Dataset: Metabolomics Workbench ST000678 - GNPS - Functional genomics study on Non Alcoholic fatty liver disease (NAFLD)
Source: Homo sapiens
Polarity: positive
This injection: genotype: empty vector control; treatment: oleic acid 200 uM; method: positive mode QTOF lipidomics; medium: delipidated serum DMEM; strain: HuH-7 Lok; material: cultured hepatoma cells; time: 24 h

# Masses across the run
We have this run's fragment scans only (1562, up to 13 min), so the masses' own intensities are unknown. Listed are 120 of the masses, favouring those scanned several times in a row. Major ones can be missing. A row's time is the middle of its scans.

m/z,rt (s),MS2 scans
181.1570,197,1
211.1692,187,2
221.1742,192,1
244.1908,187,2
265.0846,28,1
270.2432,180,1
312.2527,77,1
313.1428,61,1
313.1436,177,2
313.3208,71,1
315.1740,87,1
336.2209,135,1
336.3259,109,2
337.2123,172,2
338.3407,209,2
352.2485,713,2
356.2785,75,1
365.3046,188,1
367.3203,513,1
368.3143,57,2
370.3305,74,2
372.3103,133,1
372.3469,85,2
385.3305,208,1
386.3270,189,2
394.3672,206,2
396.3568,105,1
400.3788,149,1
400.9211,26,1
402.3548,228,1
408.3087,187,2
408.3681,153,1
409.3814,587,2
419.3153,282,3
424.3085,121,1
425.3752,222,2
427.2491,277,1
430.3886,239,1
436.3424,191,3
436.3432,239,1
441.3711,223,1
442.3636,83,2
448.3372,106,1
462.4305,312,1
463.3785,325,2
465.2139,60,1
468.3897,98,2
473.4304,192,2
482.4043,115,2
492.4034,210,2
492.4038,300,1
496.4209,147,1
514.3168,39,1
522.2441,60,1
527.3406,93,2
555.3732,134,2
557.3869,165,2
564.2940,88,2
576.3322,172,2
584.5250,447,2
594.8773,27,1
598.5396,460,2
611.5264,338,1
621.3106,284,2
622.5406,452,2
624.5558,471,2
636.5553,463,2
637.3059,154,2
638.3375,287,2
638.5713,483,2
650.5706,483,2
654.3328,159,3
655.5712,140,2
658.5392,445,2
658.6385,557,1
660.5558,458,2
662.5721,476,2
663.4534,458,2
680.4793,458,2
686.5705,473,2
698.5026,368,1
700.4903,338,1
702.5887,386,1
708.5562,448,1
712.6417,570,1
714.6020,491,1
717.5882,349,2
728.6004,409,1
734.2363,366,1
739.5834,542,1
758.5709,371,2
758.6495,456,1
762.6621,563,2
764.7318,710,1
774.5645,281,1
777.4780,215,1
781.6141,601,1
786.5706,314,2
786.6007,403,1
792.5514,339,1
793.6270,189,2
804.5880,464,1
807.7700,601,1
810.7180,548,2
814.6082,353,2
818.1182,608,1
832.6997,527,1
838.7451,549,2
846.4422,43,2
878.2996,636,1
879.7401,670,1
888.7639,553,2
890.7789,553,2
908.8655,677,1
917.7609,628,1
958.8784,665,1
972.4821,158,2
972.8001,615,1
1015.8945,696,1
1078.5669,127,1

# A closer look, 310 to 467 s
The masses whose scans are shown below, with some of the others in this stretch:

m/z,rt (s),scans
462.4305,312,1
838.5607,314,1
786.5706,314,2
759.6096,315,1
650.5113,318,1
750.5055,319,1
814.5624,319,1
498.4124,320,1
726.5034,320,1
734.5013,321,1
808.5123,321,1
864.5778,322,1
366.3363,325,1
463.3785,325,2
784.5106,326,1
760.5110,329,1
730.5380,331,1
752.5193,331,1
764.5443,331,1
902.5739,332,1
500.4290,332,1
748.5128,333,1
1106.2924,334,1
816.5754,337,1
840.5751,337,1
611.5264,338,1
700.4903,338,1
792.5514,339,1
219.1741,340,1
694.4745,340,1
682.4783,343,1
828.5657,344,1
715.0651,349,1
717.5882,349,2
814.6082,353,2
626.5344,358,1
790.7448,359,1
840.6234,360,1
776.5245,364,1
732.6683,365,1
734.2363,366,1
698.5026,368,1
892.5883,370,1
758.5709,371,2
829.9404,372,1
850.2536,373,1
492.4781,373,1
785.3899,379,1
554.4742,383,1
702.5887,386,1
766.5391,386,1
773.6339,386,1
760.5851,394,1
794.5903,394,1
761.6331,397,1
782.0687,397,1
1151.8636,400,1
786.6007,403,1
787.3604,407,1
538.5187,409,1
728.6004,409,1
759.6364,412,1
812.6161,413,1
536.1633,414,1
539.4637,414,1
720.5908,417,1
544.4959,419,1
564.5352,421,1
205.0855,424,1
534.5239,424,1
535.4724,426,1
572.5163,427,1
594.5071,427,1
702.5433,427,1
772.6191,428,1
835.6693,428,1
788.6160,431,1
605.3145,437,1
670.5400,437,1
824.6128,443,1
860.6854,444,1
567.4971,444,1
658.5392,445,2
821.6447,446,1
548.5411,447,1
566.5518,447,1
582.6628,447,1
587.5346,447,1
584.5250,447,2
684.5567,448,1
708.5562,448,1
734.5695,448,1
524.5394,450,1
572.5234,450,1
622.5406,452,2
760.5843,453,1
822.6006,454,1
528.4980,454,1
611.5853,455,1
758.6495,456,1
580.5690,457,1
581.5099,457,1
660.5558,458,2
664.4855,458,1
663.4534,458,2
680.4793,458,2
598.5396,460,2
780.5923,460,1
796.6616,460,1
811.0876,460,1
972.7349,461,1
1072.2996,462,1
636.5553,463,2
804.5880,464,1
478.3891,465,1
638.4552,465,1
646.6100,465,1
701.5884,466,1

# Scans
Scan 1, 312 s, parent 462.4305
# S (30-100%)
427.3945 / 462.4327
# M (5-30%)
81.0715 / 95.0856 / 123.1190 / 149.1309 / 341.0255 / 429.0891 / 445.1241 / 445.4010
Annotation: Fragment formulas: 445.4010 C30H53O2+, 427.3945 C30H51O+, 95.0856 C7H11+. Best ion formula, uncertain: C30H56NO2+.

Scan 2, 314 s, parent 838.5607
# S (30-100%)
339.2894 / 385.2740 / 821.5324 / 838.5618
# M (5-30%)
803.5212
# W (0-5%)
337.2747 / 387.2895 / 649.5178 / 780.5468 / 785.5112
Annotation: Best ion formula, uncertain: C46H81NO10P+.

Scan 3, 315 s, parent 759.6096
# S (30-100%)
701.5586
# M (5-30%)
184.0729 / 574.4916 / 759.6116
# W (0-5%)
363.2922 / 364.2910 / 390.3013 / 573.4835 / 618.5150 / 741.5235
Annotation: Tentative formulas, best first: C42H83N2O9+, score 0.12.

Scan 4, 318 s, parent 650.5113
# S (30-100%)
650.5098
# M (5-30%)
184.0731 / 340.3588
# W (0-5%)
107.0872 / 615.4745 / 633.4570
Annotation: Probably PC O-27:0, C35H72NO7P, as [M+H]+.

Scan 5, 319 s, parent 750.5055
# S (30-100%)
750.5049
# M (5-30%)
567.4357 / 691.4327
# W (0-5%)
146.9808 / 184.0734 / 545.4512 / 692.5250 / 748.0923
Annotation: C40H74NNaO8P+; most likely C40H74NO8P as [M+Na]+. No structure assigned. Likely class: Glycerophospholipids.

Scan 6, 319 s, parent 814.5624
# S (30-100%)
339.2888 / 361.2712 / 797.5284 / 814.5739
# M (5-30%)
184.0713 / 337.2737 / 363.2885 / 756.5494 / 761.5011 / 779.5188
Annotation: C44H81NO10P+; most likely C44H77O10P as [M+NH4]+. No structure assigned. Likely class: Glycerophospholipids.

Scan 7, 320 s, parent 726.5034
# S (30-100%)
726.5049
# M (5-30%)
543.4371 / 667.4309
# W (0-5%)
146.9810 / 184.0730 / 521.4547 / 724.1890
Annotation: [M+Na]+ of PC 30:1, C38H74NO8P.

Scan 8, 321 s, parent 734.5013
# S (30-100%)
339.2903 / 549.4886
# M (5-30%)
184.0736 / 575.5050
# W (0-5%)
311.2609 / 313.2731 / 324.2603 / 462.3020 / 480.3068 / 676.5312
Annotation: Composition C38H73NO10P+; not identified further. Likely class: Glycerophospholipids.

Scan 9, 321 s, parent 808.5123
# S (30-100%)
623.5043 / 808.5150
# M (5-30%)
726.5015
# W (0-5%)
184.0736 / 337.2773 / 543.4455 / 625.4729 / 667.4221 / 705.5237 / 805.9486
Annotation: Fragments are those of a phosphatidylserine. Mass fits PS 38:6, C44H74NO10P, as [M+H]+.

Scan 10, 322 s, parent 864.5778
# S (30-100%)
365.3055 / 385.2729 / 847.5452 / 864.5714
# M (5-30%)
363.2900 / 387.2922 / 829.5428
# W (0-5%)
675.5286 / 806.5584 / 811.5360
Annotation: Best ion formula, uncertain: C48H83NO10P+.

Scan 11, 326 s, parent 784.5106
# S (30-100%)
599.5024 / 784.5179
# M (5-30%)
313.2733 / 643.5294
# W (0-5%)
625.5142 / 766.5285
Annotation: Fragment formulas: 643.5294 C41H71O5+, 599.5024 C39H67O4+. [M+H]+ of PS 36:4, C42H74NO10P (rule-based lipid annotation).

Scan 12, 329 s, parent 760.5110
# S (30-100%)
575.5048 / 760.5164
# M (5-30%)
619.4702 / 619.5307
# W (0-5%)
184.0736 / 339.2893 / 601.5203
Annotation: Fragment formulas: 619.5307 C39H71O5+, 619.4702 C34H68O7P+, 575.5048 C37H67O4+. Fragments are those of a phosphatidylserine. Mass fits PS 34:2, C40H74NO10P, as [M+H]+.

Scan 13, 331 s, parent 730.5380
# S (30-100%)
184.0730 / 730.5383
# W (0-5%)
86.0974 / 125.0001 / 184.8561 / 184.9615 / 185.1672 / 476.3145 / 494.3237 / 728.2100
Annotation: Fragments: 494.3237 C24H49NO7P+, 184.0730 C5H15NO4P+, 125.0001 C2H6O4P+. [M+H]+ of PC 32:2, C40H76NO8P (rule-based lipid annotation).

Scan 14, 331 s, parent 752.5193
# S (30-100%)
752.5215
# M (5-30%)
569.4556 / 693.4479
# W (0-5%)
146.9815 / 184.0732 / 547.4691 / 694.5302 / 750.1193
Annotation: Comes out with scan 13, and together they fit one molecule, C40H76NO8P, as [M+H]+ there and [M+Na]+ here. The ion is then C40H76NNaO8P+.

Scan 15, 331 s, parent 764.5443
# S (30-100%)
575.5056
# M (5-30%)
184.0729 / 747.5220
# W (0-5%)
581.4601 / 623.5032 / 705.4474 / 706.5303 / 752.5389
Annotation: PG 34:2, C40H75O10P, [M+NH4]+; phosphatidylglycerol (or its isomer BMP) by its class-specific fragments.

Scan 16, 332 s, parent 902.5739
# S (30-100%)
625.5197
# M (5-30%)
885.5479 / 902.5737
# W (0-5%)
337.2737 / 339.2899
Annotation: C47H85NO13P+; most likely C47H81O13P as [M+NH4]+. No structure assigned. Likely class: Glycerophospholipids.

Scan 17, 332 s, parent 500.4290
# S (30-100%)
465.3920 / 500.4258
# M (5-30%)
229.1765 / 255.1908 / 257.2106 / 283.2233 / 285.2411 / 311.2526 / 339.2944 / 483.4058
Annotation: Best ion formula, uncertain: C29H58NO5+.

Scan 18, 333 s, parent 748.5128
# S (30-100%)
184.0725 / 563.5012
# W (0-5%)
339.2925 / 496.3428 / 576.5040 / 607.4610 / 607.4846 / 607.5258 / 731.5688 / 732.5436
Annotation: Lipid: PS 33:1 (C39H74NO10P, [M+H]+). Only the total of carbons and double bonds is known.

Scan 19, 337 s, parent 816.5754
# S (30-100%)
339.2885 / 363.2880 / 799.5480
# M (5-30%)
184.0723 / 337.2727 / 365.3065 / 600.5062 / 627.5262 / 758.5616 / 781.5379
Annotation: C44H83NO10P+; most likely C44H79O10P as [M+NH4]+. No structure assigned. Likely class: Glycerophospholipids.

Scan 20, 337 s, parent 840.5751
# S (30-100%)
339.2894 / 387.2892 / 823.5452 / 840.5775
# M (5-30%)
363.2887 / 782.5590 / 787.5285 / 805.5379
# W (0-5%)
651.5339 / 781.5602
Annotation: Peaks explained: 823.5452 C46H80O10P+, 805.5379 C46H78O9P+, 387.2892 C25H39O3+, 339.2894 C21H39O3+. C46H83NO10P+; most likely C46H79O10P as [M+NH4]+. No structure assigned. Likely class: Glycerophospholipids.

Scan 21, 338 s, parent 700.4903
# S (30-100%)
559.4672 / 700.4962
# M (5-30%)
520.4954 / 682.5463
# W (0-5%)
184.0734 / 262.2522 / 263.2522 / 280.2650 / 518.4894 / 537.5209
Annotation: PE 33:3, C38H70NO8P, [M+H]+; phosphatidylethanolamine by its class-specific fragments.

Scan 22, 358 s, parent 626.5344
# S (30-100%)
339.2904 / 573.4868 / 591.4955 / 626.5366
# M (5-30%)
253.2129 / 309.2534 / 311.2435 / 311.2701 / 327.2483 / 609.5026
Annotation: C37H72NO6+; most likely C37H68O6 as [M+NH4]+. No structure assigned. Likely class: Glycerolipids.

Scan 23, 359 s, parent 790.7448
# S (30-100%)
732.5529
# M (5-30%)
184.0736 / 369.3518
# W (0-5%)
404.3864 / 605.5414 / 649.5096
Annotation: Best ion formula, uncertain: C54H96NO2+. Some main peaks are unassigned, so the spectrum may be mixed.

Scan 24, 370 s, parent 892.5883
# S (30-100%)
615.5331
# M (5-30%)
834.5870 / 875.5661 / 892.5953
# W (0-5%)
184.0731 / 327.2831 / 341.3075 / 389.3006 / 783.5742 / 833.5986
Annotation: Best ion formula, uncertain: C46H87NO13P+. Likely class: Glycerophospholipids.

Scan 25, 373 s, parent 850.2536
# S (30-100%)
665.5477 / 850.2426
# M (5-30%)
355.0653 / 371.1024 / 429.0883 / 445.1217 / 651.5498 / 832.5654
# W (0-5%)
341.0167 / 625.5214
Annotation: Likely siloxane background ion. A better scan would help confirm this.

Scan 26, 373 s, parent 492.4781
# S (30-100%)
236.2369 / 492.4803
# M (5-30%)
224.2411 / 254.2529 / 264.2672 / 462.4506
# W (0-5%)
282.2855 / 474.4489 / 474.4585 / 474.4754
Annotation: A weak lead: Cer 32:1;O2, C32H63NO3, [M+H-H2O]+. Another ion of the same compound would help confirm this.

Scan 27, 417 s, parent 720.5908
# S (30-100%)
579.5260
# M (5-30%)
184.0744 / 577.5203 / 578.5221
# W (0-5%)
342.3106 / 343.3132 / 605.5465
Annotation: Best ion formula, uncertain: C40H83NO7P+. A better scan would help confirm this.

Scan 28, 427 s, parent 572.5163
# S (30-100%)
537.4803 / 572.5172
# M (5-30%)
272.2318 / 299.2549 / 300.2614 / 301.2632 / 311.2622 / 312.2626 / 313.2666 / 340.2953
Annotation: Best ion formula, uncertain: C34H68NO5+. The selected precursor is its M+2 isotope peak.

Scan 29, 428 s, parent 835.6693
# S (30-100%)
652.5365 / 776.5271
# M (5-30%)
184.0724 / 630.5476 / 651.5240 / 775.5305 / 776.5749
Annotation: Best ion formula, uncertain: C49H92N2O6P+. A better scan would help confirm this.

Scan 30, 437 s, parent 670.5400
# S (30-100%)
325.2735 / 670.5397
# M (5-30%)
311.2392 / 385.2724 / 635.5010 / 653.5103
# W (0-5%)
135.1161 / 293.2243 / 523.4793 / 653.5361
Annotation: Level 3: DG 17:1_22:6 | C42H68O5 | [M+NH4]+.

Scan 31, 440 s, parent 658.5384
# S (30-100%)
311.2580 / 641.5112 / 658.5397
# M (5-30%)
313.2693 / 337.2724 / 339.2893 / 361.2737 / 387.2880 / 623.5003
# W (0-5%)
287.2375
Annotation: Assigned ions: 641.5112 C41H69O5+, 623.5003 C41H67O4+, 337.2724 C21H37O3+, 311.2580 C19H35O3+. Level 3: DG 38:6 | C41H68O5 | [M+NH4]+. Sum composition; the individual chains are not resolved.

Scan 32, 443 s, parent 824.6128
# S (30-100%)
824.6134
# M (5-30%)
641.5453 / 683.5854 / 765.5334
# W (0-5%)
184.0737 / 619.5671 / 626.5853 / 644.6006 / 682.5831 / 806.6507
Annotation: Best ion formula, uncertain: C45H88NNaO8P+.

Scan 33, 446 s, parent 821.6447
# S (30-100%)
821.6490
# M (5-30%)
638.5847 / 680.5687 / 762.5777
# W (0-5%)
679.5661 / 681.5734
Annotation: C46H91N2NaO6P+; most likely C46H91N2O6P as [M+Na]+. No structure assigned. Likely class: Sphingolipids.

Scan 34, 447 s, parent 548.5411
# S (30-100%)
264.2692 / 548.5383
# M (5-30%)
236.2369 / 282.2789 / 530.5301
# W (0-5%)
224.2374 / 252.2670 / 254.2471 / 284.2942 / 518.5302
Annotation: Composition C36H70NO2+; not identified further. Likely class: Sphingolipids.

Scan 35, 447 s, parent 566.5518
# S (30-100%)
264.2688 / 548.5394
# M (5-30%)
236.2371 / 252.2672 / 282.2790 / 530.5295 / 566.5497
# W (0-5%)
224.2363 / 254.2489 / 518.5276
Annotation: Assigned ions: 548.5394 C36H70NO2+, 530.5295 C36H68NO+, 282.2790 C18H36NO+, 264.2688 C18H34N+, 252.2672 C17H34N+, 236.2371 C16H30N+. Fragments are those of a ceramide. Mass fits Cer 36:1;O2, C36H71NO3, as [M+H]+.

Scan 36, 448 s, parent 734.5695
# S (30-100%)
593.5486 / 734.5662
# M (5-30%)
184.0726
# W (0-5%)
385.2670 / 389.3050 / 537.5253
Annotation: Composition C40H81NO8P+; not identified further. Likely class: Glycerophospholipids.

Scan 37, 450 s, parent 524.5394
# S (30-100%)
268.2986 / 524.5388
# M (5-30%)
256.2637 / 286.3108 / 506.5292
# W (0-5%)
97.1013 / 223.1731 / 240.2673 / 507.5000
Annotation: C34H70NO2+; most likely C34H69NO2 as [M+H]+. No structure assigned.

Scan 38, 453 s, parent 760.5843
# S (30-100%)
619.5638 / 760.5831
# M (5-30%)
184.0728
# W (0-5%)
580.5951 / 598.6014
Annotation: Composition C42H83NO8P+; not identified further. Likely class: Glycerophospholipids.

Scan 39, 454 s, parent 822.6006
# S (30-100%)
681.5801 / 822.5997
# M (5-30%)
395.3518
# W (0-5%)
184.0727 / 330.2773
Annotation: Composition C47H85NO8P+; not identified further.

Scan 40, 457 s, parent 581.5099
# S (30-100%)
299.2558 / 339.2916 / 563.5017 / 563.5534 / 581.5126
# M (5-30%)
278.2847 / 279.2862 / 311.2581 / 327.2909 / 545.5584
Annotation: C36H69O5+; most likely C36H68O5 as [M+H]+. No structure assigned.

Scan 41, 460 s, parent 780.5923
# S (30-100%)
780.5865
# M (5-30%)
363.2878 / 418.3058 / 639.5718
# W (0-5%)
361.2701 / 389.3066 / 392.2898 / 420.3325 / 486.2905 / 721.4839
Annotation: C45H83NO7P+; most likely C45H82NO7P as [M+H]+. No structure assigned. Likely class: Glycerophospholipids.

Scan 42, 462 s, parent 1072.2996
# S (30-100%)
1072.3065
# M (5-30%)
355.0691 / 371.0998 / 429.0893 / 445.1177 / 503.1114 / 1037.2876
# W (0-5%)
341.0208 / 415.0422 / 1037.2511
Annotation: Likely siloxane background ion.

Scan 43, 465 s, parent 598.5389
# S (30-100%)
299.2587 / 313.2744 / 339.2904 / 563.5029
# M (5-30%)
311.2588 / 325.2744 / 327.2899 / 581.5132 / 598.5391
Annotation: Elutes with scan 40, and together they fit one molecule, C36H68O5, as [M+H]+ there and [M+NH4]+ here. diacylglycerol; DG 33:1; C36H68O5; [M+NH4]+.

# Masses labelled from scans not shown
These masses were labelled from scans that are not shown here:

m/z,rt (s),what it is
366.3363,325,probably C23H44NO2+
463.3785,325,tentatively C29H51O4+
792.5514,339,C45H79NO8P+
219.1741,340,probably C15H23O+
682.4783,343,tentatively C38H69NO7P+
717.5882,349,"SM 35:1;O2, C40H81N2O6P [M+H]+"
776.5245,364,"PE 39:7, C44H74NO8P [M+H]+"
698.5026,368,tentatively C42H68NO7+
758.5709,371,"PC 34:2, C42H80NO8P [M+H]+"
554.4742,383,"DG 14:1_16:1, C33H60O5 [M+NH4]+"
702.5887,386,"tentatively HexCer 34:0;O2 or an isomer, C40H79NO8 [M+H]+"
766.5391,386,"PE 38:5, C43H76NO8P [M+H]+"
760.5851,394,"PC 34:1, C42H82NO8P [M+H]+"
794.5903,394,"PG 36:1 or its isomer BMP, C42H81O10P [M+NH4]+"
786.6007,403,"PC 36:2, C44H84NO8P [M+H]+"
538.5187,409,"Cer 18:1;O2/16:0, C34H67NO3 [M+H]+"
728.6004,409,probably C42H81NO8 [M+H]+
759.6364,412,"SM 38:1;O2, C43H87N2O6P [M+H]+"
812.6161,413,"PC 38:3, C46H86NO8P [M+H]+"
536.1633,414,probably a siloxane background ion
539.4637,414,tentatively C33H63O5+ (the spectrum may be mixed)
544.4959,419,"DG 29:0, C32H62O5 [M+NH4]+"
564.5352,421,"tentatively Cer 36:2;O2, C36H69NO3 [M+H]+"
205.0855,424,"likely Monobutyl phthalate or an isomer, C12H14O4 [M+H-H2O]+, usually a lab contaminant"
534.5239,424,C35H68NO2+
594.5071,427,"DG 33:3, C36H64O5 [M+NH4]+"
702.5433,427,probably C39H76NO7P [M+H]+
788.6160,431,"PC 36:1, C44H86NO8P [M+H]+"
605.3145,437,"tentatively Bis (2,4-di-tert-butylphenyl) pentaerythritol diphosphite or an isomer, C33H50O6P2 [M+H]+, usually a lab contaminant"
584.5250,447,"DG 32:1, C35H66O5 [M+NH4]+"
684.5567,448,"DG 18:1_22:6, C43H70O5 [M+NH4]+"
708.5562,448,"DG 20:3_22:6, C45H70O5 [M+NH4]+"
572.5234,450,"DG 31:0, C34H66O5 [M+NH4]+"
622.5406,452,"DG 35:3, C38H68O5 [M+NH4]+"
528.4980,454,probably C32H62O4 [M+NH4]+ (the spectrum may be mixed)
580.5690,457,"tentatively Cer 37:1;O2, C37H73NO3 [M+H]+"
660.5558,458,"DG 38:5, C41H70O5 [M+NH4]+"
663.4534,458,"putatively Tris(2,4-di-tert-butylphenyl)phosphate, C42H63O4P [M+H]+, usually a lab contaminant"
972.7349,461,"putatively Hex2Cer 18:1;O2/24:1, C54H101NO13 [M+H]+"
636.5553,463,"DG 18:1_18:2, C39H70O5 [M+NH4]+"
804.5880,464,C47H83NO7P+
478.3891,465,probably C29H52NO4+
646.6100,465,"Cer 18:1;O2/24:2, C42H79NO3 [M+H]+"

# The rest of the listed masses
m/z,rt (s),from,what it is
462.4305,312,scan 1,tentatively C30H56NO2+
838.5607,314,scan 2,tentatively C46H81NO10P+
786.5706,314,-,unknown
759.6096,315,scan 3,unknown
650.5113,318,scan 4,"likely PC O-27:0, C35H72NO7P [M+H]+"
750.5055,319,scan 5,probably C40H74NO8P [M+Na]+
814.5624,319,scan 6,probably C44H77O10P [M+NH4]+
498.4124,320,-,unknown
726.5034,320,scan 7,"PC 30:1, C38H74NO8P [M+Na]+"
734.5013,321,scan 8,C38H73NO10P+
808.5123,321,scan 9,"PS 38:6, C44H74NO10P [M+H]+"
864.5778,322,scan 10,tentatively C48H83NO10P+
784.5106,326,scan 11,"PS 36:4, C42H74NO10P [M+H]+"
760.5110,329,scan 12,"PS 34:2, C40H74NO10P [M+H]+"
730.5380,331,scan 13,"PC 32:2, C40H76NO8P [M+H]+"
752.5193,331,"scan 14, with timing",probably [M+Na]+ of the molecule that gives 730.5380 (PC 32:2)
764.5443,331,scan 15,"PG 34:2 or its isomer BMP, C40H75O10P [M+NH4]+"
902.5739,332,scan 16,probably C47H81O13P [M+NH4]+
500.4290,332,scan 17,tentatively C29H58NO5+
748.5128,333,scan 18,"PS 33:1, C39H74NO10P [M+H]+"
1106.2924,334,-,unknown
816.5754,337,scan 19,probably C44H79O10P [M+NH4]+
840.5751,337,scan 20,probably C46H79O10P [M+NH4]+
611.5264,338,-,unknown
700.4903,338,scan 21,"PE 33:3, C38H70NO8P [M+H]+"
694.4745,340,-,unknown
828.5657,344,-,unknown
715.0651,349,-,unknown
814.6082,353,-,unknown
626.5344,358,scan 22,probably C37H68O6 [M+NH4]+
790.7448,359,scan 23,tentatively C54H96NO2+ (the spectrum may be mixed)
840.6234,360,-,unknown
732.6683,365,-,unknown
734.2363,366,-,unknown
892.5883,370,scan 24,tentatively C46H87NO13P+
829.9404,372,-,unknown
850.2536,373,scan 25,probably a siloxane background ion
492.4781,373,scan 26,"tentatively Cer 32:1;O2, C32H63NO3 [M+H-H2O]+"
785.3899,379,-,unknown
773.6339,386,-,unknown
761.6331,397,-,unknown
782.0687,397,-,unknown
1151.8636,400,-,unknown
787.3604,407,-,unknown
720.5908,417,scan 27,tentatively C40H83NO7P+
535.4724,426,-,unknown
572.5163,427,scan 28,perhaps an isotope peak of C34H68NO5+
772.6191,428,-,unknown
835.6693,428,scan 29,tentatively C49H92N2O6P+
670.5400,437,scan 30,"DG 17:1_22:6, C42H68O5 [M+NH4]+"
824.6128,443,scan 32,tentatively C45H88NNaO8P+
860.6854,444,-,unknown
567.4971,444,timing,probably [M+H]+ of the molecule that gives 584.5250 (DG 32:1)
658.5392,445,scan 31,"DG 38:6, C41H68O5 [M+NH4]+"
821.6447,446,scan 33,probably C46H91N2O6P [M+Na]+
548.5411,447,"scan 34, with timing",probably [M+H-H2O]+ of the molecule that gives 566.5518 (Cer 36:1;O2)
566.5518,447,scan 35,"Cer 36:1;O2, C36H71NO3 [M+H]+"
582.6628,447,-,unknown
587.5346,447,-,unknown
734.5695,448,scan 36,C40H81NO8P+
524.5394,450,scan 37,probably C34H69NO2 [M+H]+
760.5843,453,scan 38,C42H83NO8P+
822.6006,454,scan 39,probably C47H85NO8P+
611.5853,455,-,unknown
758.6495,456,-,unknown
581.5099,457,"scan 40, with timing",probably [M+H]+ of the molecule that gives 598.5396 (DG 33:1)
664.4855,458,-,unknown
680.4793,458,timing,"probably [M+NH4]+ of the molecule that gives 663.4534 (putatively Tris(2,4-di-tert-butylphenyl)phosphate), usually a lab contaminant"
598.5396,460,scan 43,"DG 33:1, C36H68O5 [M+NH4]+"
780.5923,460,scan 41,probably C45H82NO7P [M+H]+
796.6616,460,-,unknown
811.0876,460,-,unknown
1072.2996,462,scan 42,probably a siloxane background ion
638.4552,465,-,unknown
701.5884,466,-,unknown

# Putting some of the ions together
- At 331 s, 2 masses probably come from one molecule, PC 32:2 (C40H76NO8P): 730.5380 [M+H]+ and 752.5193 [M+Na]+.
- At 447 s, 2 masses probably come from one molecule, Cer 36:1;O2 (C36H71NO3): 566.5518 [M+H]+ and 548.5411 [M+H-H2O]+.
- At 447 s, 2 masses probably come from one molecule, DG 32:1 (C35H66O5): 584.5250 [M+NH4]+ and 567.4971 [M+H]+.
- At 458 s, 2 masses probably come from one molecule, putatively Tris(2,4-di-tert-butylphenyl)phosphate (C42H63O4P), usually a lab contaminant: 663.4534 [M+H]+ and 680.4793 [M+NH4]+.
- At 460 s, 2 masses probably come from one molecule, DG 33:1 (C36H68O5): 598.5396 [M+NH4]+ and 581.5099 [M+H]+.